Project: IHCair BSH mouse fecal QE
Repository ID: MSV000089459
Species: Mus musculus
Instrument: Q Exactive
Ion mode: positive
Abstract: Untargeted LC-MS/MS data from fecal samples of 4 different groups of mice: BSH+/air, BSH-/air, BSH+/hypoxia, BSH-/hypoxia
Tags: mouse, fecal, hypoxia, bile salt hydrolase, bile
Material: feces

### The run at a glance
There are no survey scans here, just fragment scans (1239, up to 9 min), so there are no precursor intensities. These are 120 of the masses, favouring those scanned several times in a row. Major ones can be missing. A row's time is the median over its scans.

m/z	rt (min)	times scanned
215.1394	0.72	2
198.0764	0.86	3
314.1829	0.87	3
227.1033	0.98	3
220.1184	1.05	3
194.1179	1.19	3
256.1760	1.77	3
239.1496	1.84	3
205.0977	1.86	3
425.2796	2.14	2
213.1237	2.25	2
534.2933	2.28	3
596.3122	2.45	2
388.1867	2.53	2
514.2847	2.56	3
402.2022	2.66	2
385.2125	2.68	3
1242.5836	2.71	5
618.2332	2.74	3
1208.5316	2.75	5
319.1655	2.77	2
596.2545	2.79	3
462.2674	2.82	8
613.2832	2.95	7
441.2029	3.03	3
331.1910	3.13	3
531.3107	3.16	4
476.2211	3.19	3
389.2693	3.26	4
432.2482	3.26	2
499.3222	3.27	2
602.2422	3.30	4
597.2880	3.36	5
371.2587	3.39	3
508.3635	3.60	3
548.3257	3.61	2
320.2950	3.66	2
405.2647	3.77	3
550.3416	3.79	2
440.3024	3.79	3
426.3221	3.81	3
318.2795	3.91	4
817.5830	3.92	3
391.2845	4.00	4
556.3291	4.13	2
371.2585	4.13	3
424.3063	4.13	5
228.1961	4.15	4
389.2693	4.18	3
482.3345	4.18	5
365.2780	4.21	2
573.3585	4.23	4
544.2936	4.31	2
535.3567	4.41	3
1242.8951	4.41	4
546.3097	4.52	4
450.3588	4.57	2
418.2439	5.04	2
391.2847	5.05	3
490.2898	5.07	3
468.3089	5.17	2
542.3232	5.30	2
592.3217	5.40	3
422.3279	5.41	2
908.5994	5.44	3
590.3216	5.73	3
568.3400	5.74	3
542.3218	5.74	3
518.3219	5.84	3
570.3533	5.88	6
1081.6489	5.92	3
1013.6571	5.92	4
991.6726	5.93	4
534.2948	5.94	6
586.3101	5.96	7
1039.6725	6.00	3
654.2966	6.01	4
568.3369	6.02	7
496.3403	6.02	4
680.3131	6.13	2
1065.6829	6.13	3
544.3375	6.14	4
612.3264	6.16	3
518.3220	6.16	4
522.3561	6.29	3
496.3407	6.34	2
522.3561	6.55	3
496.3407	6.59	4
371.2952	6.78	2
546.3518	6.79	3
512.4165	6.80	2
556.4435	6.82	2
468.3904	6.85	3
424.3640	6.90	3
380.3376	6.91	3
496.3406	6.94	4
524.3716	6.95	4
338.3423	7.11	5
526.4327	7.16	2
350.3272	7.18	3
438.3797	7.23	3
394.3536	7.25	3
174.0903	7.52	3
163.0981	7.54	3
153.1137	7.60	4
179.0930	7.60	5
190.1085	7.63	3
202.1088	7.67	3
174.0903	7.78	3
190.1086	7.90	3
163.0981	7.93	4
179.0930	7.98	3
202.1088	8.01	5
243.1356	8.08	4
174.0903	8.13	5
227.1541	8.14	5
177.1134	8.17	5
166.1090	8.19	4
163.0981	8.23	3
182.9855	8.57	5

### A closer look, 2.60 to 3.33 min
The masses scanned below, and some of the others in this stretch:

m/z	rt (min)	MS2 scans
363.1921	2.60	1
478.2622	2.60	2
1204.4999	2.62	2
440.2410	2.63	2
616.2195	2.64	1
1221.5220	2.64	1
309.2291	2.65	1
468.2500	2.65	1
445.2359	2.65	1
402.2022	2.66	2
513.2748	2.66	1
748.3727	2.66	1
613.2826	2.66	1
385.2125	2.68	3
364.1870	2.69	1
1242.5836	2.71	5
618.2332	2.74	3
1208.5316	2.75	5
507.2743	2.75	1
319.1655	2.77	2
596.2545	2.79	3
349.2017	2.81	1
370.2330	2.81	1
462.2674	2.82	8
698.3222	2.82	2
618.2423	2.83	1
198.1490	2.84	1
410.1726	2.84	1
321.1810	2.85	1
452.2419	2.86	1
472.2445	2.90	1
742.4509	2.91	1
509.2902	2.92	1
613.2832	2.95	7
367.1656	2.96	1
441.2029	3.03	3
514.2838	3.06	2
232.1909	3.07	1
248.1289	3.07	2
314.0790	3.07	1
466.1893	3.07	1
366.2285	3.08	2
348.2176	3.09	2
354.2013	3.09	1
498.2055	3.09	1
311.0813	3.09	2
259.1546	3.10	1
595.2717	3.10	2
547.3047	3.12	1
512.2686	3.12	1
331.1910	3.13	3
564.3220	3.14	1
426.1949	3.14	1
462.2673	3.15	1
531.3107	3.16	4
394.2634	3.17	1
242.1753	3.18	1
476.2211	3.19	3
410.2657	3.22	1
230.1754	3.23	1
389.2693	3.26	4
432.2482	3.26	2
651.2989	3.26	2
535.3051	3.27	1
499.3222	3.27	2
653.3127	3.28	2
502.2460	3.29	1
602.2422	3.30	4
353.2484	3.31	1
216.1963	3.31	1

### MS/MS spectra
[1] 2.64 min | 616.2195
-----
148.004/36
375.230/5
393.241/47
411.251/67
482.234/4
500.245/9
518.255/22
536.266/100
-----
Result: C26H43NNaO10S2+; most likely C26H43NO10S2 as [M+Na]+. No structure assigned. This scan alone may not settle the call.
Peak assignments: 411.251 C24H36NaO4+ | 518.255 C26H41NNaO6S+ loss of H2O4S | 536.266 C26H43NNaO7S+ loss of SO3

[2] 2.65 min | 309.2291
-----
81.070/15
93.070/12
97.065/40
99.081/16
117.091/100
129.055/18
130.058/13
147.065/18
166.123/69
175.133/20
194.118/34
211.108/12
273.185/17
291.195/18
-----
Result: Ion formula probably C15H33O6+. This scan alone may not settle the call.
Peak assignments: 81.070 C6H9+ | 93.070 C7H9+ | 97.065 C6H9O+ | 99.081 C6H11O+ | 117.091 C6H13O2+ | 129.055 C6H9O3+ | 147.065 C6H11O4+ | 175.133 C9H19O3+

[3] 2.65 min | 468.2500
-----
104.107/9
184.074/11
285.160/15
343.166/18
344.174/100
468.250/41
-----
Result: Formula candidates: C26H34N3O5+ 0.68. The first would be C26H33N3O5 as [M+H]+. Assuming C26H34N3O5+: peaks explained: 343.166 C19H23N2O4+, 285.160 C17H21N2O2+, 104.107 C5H14NO+.

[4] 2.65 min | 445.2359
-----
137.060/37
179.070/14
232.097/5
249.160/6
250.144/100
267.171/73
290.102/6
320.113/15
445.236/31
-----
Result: C24H33N2O6+; most likely C24H32N2O6 as [M+H]+. No structure assigned.
Peak assignments: 137.060 C8H9O2+ | 179.070 C10H11O3+ | 232.097 C13H14NO3+ | 249.160 C14H21N2O2+ | 250.144 C14H20NO3+ | 267.171 C14H23N2O3+ | 290.102 C15H16NO5+ | 320.113 C16H18NO6+ | 445.236 precursor
Possible structures for C24H32N2O6 [M+H]+ (probability): JBIR-94, COc1cc(CCC(=O)NCCCCNC(=O)CCc2ccc(O)c(OC)c2)ccc1O: 50% | COc1ccc(CCC(=O)NCCCCNC(=O)CCc2ccc(OC)c(O)c2)cc1O (in silico): 5% | something else: 45%

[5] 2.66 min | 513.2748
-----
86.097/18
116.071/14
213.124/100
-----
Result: By mass alone: 116.071 C5H10NO2+, 86.097 C5H12N+.

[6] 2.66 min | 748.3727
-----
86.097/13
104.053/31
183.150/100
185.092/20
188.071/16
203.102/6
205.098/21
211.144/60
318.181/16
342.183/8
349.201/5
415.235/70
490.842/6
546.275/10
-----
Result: Tentatively CSCCC(NC(=O)C(NC(=O)C(N)C(C)O)C(C)O)C(=O)N1CCCC1C(=O)NC(CC(C)C)C(=O)NC(Cc1c[nH]c2ccccc12)C(=O)O or a related isomer (C35H53N7O9S, [M+H]+).
Peak assignments: 86.097 C5H12N+ | 104.053 C4H10NS+ | 183.150 C10H19N2O+ | 185.092 C8H13N2O3+ | 203.102 C8H15N2O4+ | 205.098 C11H13N2O2+ | 211.144 C11H19N2O2+ | 318.181 C17H24N3O3+
Possible structures for C35H53N7O9S [M+H]+ (probability): CSCCC(NC(=O)C(NC(=O)C(N)C(C)O)C(C)O)C(=O)N1CCCC1C(=O)NC(CC(C)C)C(=O)NC(Cc1c[nH]c2ccccc12)C(=O)O: 33% | something else: 67%

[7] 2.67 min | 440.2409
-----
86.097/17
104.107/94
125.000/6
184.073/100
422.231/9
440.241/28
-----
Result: A weak lead: PC 11:0, C19H38NO8P, [M+H]+.
Peak assignments: 86.097 C5H12N+ | 104.107 C5H14NO+ | 125.000 C2H6O4P+ | 184.073 C5H15NO4P+ | 422.231 C19H37NO7P+ loss of H2O | 440.241 precursor

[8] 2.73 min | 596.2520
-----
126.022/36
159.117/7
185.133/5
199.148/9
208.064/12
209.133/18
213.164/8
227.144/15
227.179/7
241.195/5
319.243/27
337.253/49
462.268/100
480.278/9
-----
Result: Ion formula probably C26H46NO10S2+. Likely class: Steroids and steroid derivatives.
Peak assignments: 126.022 C2H8NO3S+ | 159.117 C12H15+ | 185.133 C14H17+ | 199.148 C15H19+ | 208.064 C7H14NO4S+ | 209.133 C16H17+ | 213.164 C16H21+ | 227.144 C16H19O+ | 227.179 C17H23+ | 241.195 C18H25+ | 319.243 C24H31+ | 337.253 C24H33O+

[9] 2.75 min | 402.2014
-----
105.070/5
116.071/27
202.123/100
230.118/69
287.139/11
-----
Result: Ion formula probably C21H28N3O5+. This scan alone may not settle the call.
Peak assignments: 105.070 C8H9+ | 116.071 C5H10NO2+ | 202.123 C13H16NO+ | 230.118 C14H16NO2+ | 287.139 C16H19N2O3+
Possible structures for C21H27N3O5 [M+H]+ (probability): CC(=O)N1CCCC1C(=O)NC(Cc1ccccc1)C(=O)N1CCCC1C(=O)O (in silico): 14% | something else: 86%

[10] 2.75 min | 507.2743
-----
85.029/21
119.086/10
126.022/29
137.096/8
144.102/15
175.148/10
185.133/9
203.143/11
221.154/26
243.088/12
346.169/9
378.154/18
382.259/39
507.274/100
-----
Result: C23H43N2O8S+; most likely C23H42N2O8S as [M+H]+. No structure assigned.
Peak assignments: 85.029 C4H5O2+ | 119.086 C9H11+ | 126.022 C2H8NO3S+ | 137.096 C9H13O+ | 144.102 C7H14NO2+ | 175.148 C13H19+ | 185.133 C14H17+ | 203.143 C14H19O+ | 221.154 C14H21O2+ | 243.088 C14H13NO3+• | 346.169 C16H28NO5S+ | 382.259 C21H36NO5+ | 507.274 precursor
Possible structures for C23H42N2O8S [M+H]+ (probability): C[N+](C)(C)CC(CC(=O)[O-])OC(=O)CCCCCCCC=CCCCC(=O)NCCS(=O)(=O)O (in silico): 11% | something else: 89%

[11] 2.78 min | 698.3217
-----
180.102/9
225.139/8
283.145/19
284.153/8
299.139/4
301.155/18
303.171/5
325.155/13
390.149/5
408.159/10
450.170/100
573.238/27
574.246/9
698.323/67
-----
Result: Ion formula probably C35H48N5O8S+.
Peak assignments: 180.102 C10H14NO2+ | 284.153 C11H26NO5S+ | 303.171 C17H23N2O3+ | 390.149 C19H24N3O4S+ | 408.159 C19H26N3O5S+ | 450.170 C21H28N3O6S+ | 573.238 C28H37N4O7S+ | 698.323 precursor
Possible structures for C35H47N5O8S [M+H]+ (probability): C=CC1=C(C)C(Cc2[nH]c(Cc3[nH]c(CC4NC(=O)C(CC)=C4C)c(C)c3CCC(=O)O)c(CCC(=O)NCCS(=O)(=O)O)c2C)NC1=O (in silico): 15% | something else: 85%

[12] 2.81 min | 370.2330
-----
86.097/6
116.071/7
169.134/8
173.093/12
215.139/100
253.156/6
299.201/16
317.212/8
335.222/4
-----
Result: Ion formula probably C18H32N3O5+.
Peak assignments: 86.097 C5H12N+ | 116.071 C5H10NO2+ | 169.134 C9H17N2O+ | 173.093 C7H13N2O3+ | 215.139 C10H19N2O3+ | 253.156 C13H21N2O3+ | 299.201 C18H25N3O+•

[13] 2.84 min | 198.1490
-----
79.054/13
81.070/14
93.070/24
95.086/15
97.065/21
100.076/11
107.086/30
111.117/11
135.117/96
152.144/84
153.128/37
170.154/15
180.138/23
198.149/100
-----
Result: Ion formula C11H20NO2+; adduct and structure open.
Peak assignments: 79.054 C6H7+ | 81.070 C6H9+ | 93.070 C7H9+ | 95.086 C7H11+ | 97.065 C6H9O+ | 100.076 C5H10NO+ loss of C6H10O | 107.086 C8H11+ loss of C3H9NO2 | 111.117 C8H15+ loss of C3H5NO2 | 135.117 C10H15+ loss of CH5NO2 | 152.144 C10H18N+ loss of CH2O2 | 153.128 C10H17O+ loss of CH3NO | 170.154 C10H20NO+ loss of CO | 180.138 C11H18NO+ loss of H2O | 198.149 precursor

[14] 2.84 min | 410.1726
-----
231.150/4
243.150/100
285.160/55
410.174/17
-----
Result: Ion formula probably C19H28N3O5S+.
Peak assignments: 231.150 C14H19N2O+ | 243.150 C15H19N2O+ | 285.160 C17H21N2O2+ | 410.174 precursor

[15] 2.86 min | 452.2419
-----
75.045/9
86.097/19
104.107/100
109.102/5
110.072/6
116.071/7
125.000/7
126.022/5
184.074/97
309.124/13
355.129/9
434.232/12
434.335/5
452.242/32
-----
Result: C20H39NO8P+; most likely C20H38NO8P as [M+H]+. No structure assigned.
Peak assignments: 75.045 C3H7O2+ | 86.097 C5H12N+ | 104.107 C5H14NO+ | 109.102 C8H13+ | 116.071 C5H10NO2+ | 125.000 C2H6O4P+ | 184.074 C5H15NO4P+ | 434.232 C20H37NO7P+ loss of H2O | 452.242 precursor

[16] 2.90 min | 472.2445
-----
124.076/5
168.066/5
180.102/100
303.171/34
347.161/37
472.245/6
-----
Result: Formula candidates: C25H34N3O6+ 0.38.

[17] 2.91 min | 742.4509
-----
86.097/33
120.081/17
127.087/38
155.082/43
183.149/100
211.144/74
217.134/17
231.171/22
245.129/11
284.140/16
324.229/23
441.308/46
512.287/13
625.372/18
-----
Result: C38H60N7O8+; most likely C38H59N7O8 as [M+H]+. No structure assigned.
Peak assignments: 86.097 C5H12N+ | 120.081 C8H10N+ | 127.087 C6H11N2O+ | 155.082 C7H11N2O2+ | 183.149 C10H19N2O+ | 211.144 C11H19N2O2+ | 217.134 C13H17N2O+ | 231.171 C11H23N2O3+ | 245.129 C14H17N2O2+ | 284.140 C16H18N3O2+ | 324.229 C17H30N3O3+ | 441.308 C22H41N4O5+ | 512.287 C27H38N5O5+
Possible structures for C38H59N7O8 [M+H]+ (probability): CCC(C)C(NC(=O)C(NC(=O)C1CCCN1C(=O)C(Cc1ccccc1)NC(=O)C1CCCN1C(=O)CN)C(C)CC)C(=O)NC(C(=O)O)C(C)C: 48% | CCC(C)C(NC(=O)C1CCCN1C(=O)C(Cc1ccccc1)NC(=O)C1CCCN1C(=O)CN)C(=O)NC(CC(C)C)C(=O)NC(C(=O)O)C(C)C: 12% | something else: 40%

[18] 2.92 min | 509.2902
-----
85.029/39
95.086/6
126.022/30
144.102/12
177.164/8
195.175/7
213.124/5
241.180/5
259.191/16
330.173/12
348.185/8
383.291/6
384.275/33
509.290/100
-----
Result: C23H45N2O8S+; most likely C23H44N2O8S as [M+H]+. No structure assigned. Likely class: Fatty Acyls.
Peak assignments: 85.029 C4H5O2+ | 95.086 C7H11+ | 126.022 C2H8NO3S+ | 144.102 C7H14NO2+ | 177.164 C13H21+ | 195.175 C13H23O+ | 213.124 C10H17N2O3+ | 241.180 C14H25O3+ | 259.191 C14H27O4+ | 330.173 C16H28NO4S+ | 348.185 C16H30NO5S+ | 383.291 C21H39N2O4+ | 384.275 C21H38NO5+ | 509.290 precursor
Possible structures for C23H44N2O8S [M+H]+ (probability): C[N+](C)(C)CC(CC(=O)[O-])OC(=O)CCCCCCCCCCCCC(=O)NCCS(=O)(=O)O (in silico): 22% | something else: 78%

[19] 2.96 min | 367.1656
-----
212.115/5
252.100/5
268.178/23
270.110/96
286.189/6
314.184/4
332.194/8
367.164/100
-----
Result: C19H24N2NaO4+; most likely C19H24N2O4 as [M+Na]+. No structure assigned. Likely class: Carboxylic acids and derivatives.
Peak assignments: 252.100 C14H15NNaO2+ | 270.110 C14H17NNaO3+ loss of C5H7NO | 367.164 precursor
Possible structures for C19H24N2O4 [M+Na]+ (probability): O=C(O)C1CCCN1C(=O)C1CCCN1C(=O)CCc1ccccc1 (in silico): 21% | something else: 79%

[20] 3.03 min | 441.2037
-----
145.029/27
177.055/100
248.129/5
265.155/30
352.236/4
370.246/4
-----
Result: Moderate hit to Diferuloyl putrescine, N(CCCCNC(=O)C=Cc1ccc(O)c(OC)c1)C(=O)C=Cc1ccc(O)c(OC)c1; C24H28N2O6 as [M+H]+. The formula is firmer than the structure.
Peak assignments: 145.029 C9H5O2+ | 177.055 C10H9O3+ | 248.129 C14H18NO3+ | 265.155 C14H21N2O3+

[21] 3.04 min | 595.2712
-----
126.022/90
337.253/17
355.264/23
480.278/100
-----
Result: C26H47N2O9S2+; most likely C26H43NO9S2 as [M+NH4]+. No structure assigned.
Peak assignments: 126.022 C2H8NO3S+ | 355.264 C24H35O2+
Possible structures for C26H43NO9S2 [M+NH4]+ (probability): CC(CCC(=O)NCCS(=O)(=O)O)C1CCC2C3C(OS(=O)(=O)O)CC4CC(=O)CCC4(C)C3CCC12C (in silico): 19% | something else: 81%

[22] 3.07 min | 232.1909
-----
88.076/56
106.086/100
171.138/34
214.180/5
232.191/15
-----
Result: Likely N,N-bis(2-hydroxyethyl)octanamide, CCCCCCCC(=O)N(CCO)CCO (C12H25NO3, [M+H]+). Likely class: Fatty Acyls.
Peak assignments: 88.076 C4H10NO+ | 106.086 C4H12NO2+ (piece *N(CCO)CCO) | 171.138 C10H19O2+ loss of C2H7NO | 214.180 C12H24NO2+ loss of H2O | 232.191 precursor
Possible structures for C12H25NO3 [M+H]+ (probability): N,N-bis(2-hydroxyethyl)octanamide, CCCCCCCC(=O)N(CCO)CCO: 78% | something else: 22%

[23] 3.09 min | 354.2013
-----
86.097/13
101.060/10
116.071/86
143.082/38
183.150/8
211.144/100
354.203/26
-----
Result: By mass alone: 143.082 C6H11N2O2+, 116.071 C5H10NO2+, 101.060 C5H9O2+, 86.097 C5H12N+. Formula candidates: C17H28N3O5+ 0.09.

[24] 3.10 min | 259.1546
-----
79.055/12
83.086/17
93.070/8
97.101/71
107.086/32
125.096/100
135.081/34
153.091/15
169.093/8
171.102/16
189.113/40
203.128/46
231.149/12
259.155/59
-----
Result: Ion formula C13H23O5+; adduct and structure open.
Peak assignments: 79.055 C6H7+ | 83.086 C6H11+ | 93.070 C7H9+ | 97.101 C7H13+ | 107.086 C8H11+ | 125.096 C8H13O+ | 135.081 C9H11O+ | 153.091 C9H13O2+ | 171.102 C9H15O3+ loss of C4H8O2 | 189.113 C9H17O4+ loss of C4H6O | 203.128 C10H19O4+ loss of C3H4O | 259.155 precursor

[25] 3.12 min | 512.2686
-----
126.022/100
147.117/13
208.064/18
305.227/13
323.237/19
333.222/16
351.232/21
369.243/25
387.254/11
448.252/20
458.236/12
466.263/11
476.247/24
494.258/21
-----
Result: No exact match. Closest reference: taurohyocholic acid, CC(CCC(=O)NCCS(=O)(=O)O)C1CCC2C3C(O)C(O)C4CC(O)CCC4(C)C3CCC12C ([M+H-2H2O]+ 480.2778), shifted by +31.9898 (+O2). That gives C26H42NO7S+. The formula is firmer than the structure.
Peak assignments: 126.022 C2H8NO3S+ | 147.117 C11H15+ | 208.064 C7H14NO4S+ | 351.232 C24H31O2+ | 369.243 C24H33O3+ | 387.254 C24H35O4+ | 494.258 C26H40NO6S+ loss of H2O

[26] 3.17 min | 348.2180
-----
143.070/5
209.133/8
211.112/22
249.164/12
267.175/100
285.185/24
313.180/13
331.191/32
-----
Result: C20H30NO4+; most likely C20H26O4 as [M+NH4]+. No structure assigned.
Peak assignments: 143.070 C7H11O3+ | 249.164 C19H21+ | 267.175 C19H23O+ | 285.185 C19H25O2+ loss of CH5NO2 | 313.180 C20H25O3+ loss of H2O + NH3 | 331.191 C20H27O4+ loss of NH3
Possible structures for C20H26O4 [M+NH4]+ (probability): C=C(CO)c1ccc2c(c1)C(O)CC1C(C)(C(=O)O)CCCC21C: 7% | 15-Hydroxy-7-oxodehydroabietic acid, CC(C)(O)c1ccc2c(c1)C(=O)CC1C(C)(C(=O)O)CCCC21C: 3% | something else: 90%

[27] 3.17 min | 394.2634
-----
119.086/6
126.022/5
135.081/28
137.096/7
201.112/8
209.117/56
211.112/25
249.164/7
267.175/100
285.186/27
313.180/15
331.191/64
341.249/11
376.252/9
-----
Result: By mass alone: 137.096 C9H13O+, 135.081 C9H11O+, 119.086 C9H11+.

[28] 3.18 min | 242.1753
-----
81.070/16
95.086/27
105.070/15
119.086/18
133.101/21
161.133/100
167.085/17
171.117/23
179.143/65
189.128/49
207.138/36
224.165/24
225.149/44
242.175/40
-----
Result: Ion formula C13H24NO3+; adduct and structure open.
Peak assignments: 81.070 C6H9+ | 95.086 C7H11+ | 105.070 C8H9+ | 119.086 C9H11+ | 133.101 C10H13+ | 161.133 C12H17+ | 171.117 C13H15+ | 179.143 C12H19O+ loss of CH5NO2 | 189.128 C13H17O+ loss of 2 H2O + NH3 | 207.138 C13H19O2+ loss of H2O + NH3 | 224.165 C13H22NO2+ loss of H2O | 225.149 C13H21O3+ loss of NH3 | 242.175 precursor

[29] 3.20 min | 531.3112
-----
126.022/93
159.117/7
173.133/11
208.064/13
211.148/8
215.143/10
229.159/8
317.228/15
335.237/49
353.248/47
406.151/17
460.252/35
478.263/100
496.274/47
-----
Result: Level 3: related to the [M+NH4]+ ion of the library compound, CC(CCC(=O)O)C1CCC2C3C(O)CC4CC(NCCS(=O)(=O)O)CCC4(C)C3CCC12C, with +O -H2 (+13.9793 Da). So [M+NH4]+ of C26H43NO7S. Treat the relationship as a lead only.
Peak assignments: 126.022 C2H8NO3S+ | 159.117 C12H15+ | 173.133 C13H17+ | 211.148 C16H19+ | 215.143 C15H19O+ | 229.159 C16H21O+ | 460.252 C26H38NO4S+ | 478.263 C26H40NO5S+ loss of 2 H2O + NH3 | 496.274 C26H42NO6S+ loss of H2O + NH3

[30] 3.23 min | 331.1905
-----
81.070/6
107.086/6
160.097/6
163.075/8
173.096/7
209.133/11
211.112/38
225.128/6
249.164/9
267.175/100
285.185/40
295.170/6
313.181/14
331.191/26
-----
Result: Appears at about the same time as scan 26, and together they fit one molecule, C20H26O4, as [M+NH4]+ there and [M+H]+ here. So this ion is probably C20H27O4+.
Peak assignments: 81.070 C6H9+ | 107.086 C8H11+ | 163.075 C10H11O2+ | 173.096 C12H13O+ | 209.133 C16H17+ | 211.112 C15H15O+ | 225.128 C16H17O+ | 249.164 C19H21+ | 267.175 C19H23O+ loss of CH2O2 + H2O | 285.185 C19H25O2+ loss of CH2O2 | 295.170 C20H23O2+ loss of 2 H2O | 313.181 C20H25O3+ loss of H2O | 331.191 precursor

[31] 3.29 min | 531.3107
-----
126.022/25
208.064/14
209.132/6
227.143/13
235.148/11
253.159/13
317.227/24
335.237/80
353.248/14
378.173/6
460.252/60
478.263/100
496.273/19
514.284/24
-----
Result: C26H47N2O7S+; most likely C26H43NO7S as [M+NH4]+. No structure assigned.
Peak assignments: 126.022 C2H8NO3S+ | 208.064 C7H14NO4S+ | 227.143 C16H19O+ | 460.252 C26H38NO4S+ | 478.263 C26H40NO5S+ loss of 2 H2O + NH3 | 496.273 C26H42NO6S+ loss of H2O + NH3 | 514.284 C26H44NO7S+ loss of NH3
Possible structures for C26H43NO7S [M+NH4]+ (probability): 7-oxo-taurodeoxycholate, CC(CCC(=O)NCCS(=O)(=O)O)C1CCC2C3C(=O)CC4CC(O)CCC4(C)C3CC(O)C12C: 44% | something else: 56%

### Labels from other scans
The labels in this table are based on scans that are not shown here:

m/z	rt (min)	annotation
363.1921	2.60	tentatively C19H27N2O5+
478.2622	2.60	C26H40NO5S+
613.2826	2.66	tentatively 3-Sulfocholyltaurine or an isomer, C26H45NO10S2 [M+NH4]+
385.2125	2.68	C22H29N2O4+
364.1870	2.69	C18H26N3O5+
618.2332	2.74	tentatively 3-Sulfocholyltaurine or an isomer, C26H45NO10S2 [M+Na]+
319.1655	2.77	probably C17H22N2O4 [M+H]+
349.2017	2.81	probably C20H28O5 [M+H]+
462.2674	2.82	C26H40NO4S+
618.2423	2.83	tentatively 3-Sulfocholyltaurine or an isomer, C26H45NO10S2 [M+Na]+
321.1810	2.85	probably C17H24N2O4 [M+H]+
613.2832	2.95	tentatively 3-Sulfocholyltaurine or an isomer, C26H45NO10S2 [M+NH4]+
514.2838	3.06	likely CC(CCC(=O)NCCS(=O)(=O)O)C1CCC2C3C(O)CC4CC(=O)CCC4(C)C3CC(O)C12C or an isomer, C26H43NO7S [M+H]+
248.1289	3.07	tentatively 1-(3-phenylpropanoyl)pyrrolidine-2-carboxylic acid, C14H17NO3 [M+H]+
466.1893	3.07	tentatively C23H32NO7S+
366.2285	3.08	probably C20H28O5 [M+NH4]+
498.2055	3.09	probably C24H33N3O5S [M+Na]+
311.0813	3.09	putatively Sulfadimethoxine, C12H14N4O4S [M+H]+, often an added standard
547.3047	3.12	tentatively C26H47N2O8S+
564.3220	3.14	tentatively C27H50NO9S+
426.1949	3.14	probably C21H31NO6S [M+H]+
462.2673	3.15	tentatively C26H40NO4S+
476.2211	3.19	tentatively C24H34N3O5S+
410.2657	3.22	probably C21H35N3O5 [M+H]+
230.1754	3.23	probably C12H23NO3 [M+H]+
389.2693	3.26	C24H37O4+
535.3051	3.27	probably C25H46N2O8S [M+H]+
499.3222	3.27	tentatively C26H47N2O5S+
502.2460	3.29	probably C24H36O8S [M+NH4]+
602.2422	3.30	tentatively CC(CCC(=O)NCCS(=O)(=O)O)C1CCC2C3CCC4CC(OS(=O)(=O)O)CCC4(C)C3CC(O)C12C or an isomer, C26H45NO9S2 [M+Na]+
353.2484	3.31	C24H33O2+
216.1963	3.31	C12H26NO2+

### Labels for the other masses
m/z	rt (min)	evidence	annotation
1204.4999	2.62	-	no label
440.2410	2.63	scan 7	tentatively PC 11:0, C19H38NO8P [M+H]+
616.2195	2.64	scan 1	probably C26H43NO10S2 [M+Na]+
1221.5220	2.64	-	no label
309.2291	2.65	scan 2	tentatively C15H33O6+
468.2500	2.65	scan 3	no label
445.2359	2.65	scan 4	probably C24H32N2O6 [M+H]+
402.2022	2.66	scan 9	tentatively C21H28N3O5+
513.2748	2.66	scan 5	no label
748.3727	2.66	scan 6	tentatively CSCCC(NC(=O)C(NC(=O)C(N)C(C)O)C(C)O)C(=O)N1CCCC1C(=O)NC(CC(C)C)C(=O)NC(Cc1c[nH]c2ccccc12)C(=O)O or an isomer, C35H53N7O9S [M+H]+
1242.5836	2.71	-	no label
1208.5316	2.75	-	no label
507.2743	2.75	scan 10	probably C23H42N2O8S [M+H]+
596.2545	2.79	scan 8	tentatively C26H46NO10S2+
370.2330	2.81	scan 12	tentatively C18H32N3O5+
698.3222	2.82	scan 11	tentatively C35H48N5O8S+
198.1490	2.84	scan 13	C11H20NO2+
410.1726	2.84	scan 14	tentatively C19H28N3O5S+
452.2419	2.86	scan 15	probably C20H38NO8P [M+H]+
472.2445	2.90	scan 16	no label
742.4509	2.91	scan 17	probably C38H59N7O8 [M+H]+
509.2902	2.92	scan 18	probably C23H44N2O8S [M+H]+
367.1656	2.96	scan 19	probably C19H24N2O4 [M+Na]+
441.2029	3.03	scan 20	tentatively Diferuloyl putrescine or an isomer, C24H28N2O6 [M+H]+
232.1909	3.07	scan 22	likely N,N-bis(2-hydroxyethyl)octanamide, C12H25NO3 [M+H]+, usually a lab contaminant
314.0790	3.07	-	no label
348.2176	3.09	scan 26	probably C20H26O4 [M+NH4]+
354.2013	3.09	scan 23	no label
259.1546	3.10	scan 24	C13H23O5+
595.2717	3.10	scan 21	probably C26H43NO9S2 [M+NH4]+
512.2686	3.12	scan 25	C26H42NO7S+
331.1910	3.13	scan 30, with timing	probably [M+H-H2O]+ of the molecule that gives 366.2285 (C20H28O5)
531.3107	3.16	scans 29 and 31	probably C26H43NO7S [M+NH4]+
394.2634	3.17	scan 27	no label
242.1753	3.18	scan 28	C13H24NO3+
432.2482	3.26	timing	probably [M+Na]+ of the molecule that gives 410.2657 (C21H35N3O5)
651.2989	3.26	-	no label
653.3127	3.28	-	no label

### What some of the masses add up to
- At 3.08 min, 2 masses probably come from one molecule, C20H28O5: 366.2285 [M+NH4]+ and 331.1910 [M+H-H2O]+.
- At 3.22 min, 2 masses probably come from one molecule, C21H35N3O5: 410.2657 [M+H]+ and 432.2482 [M+Na]+.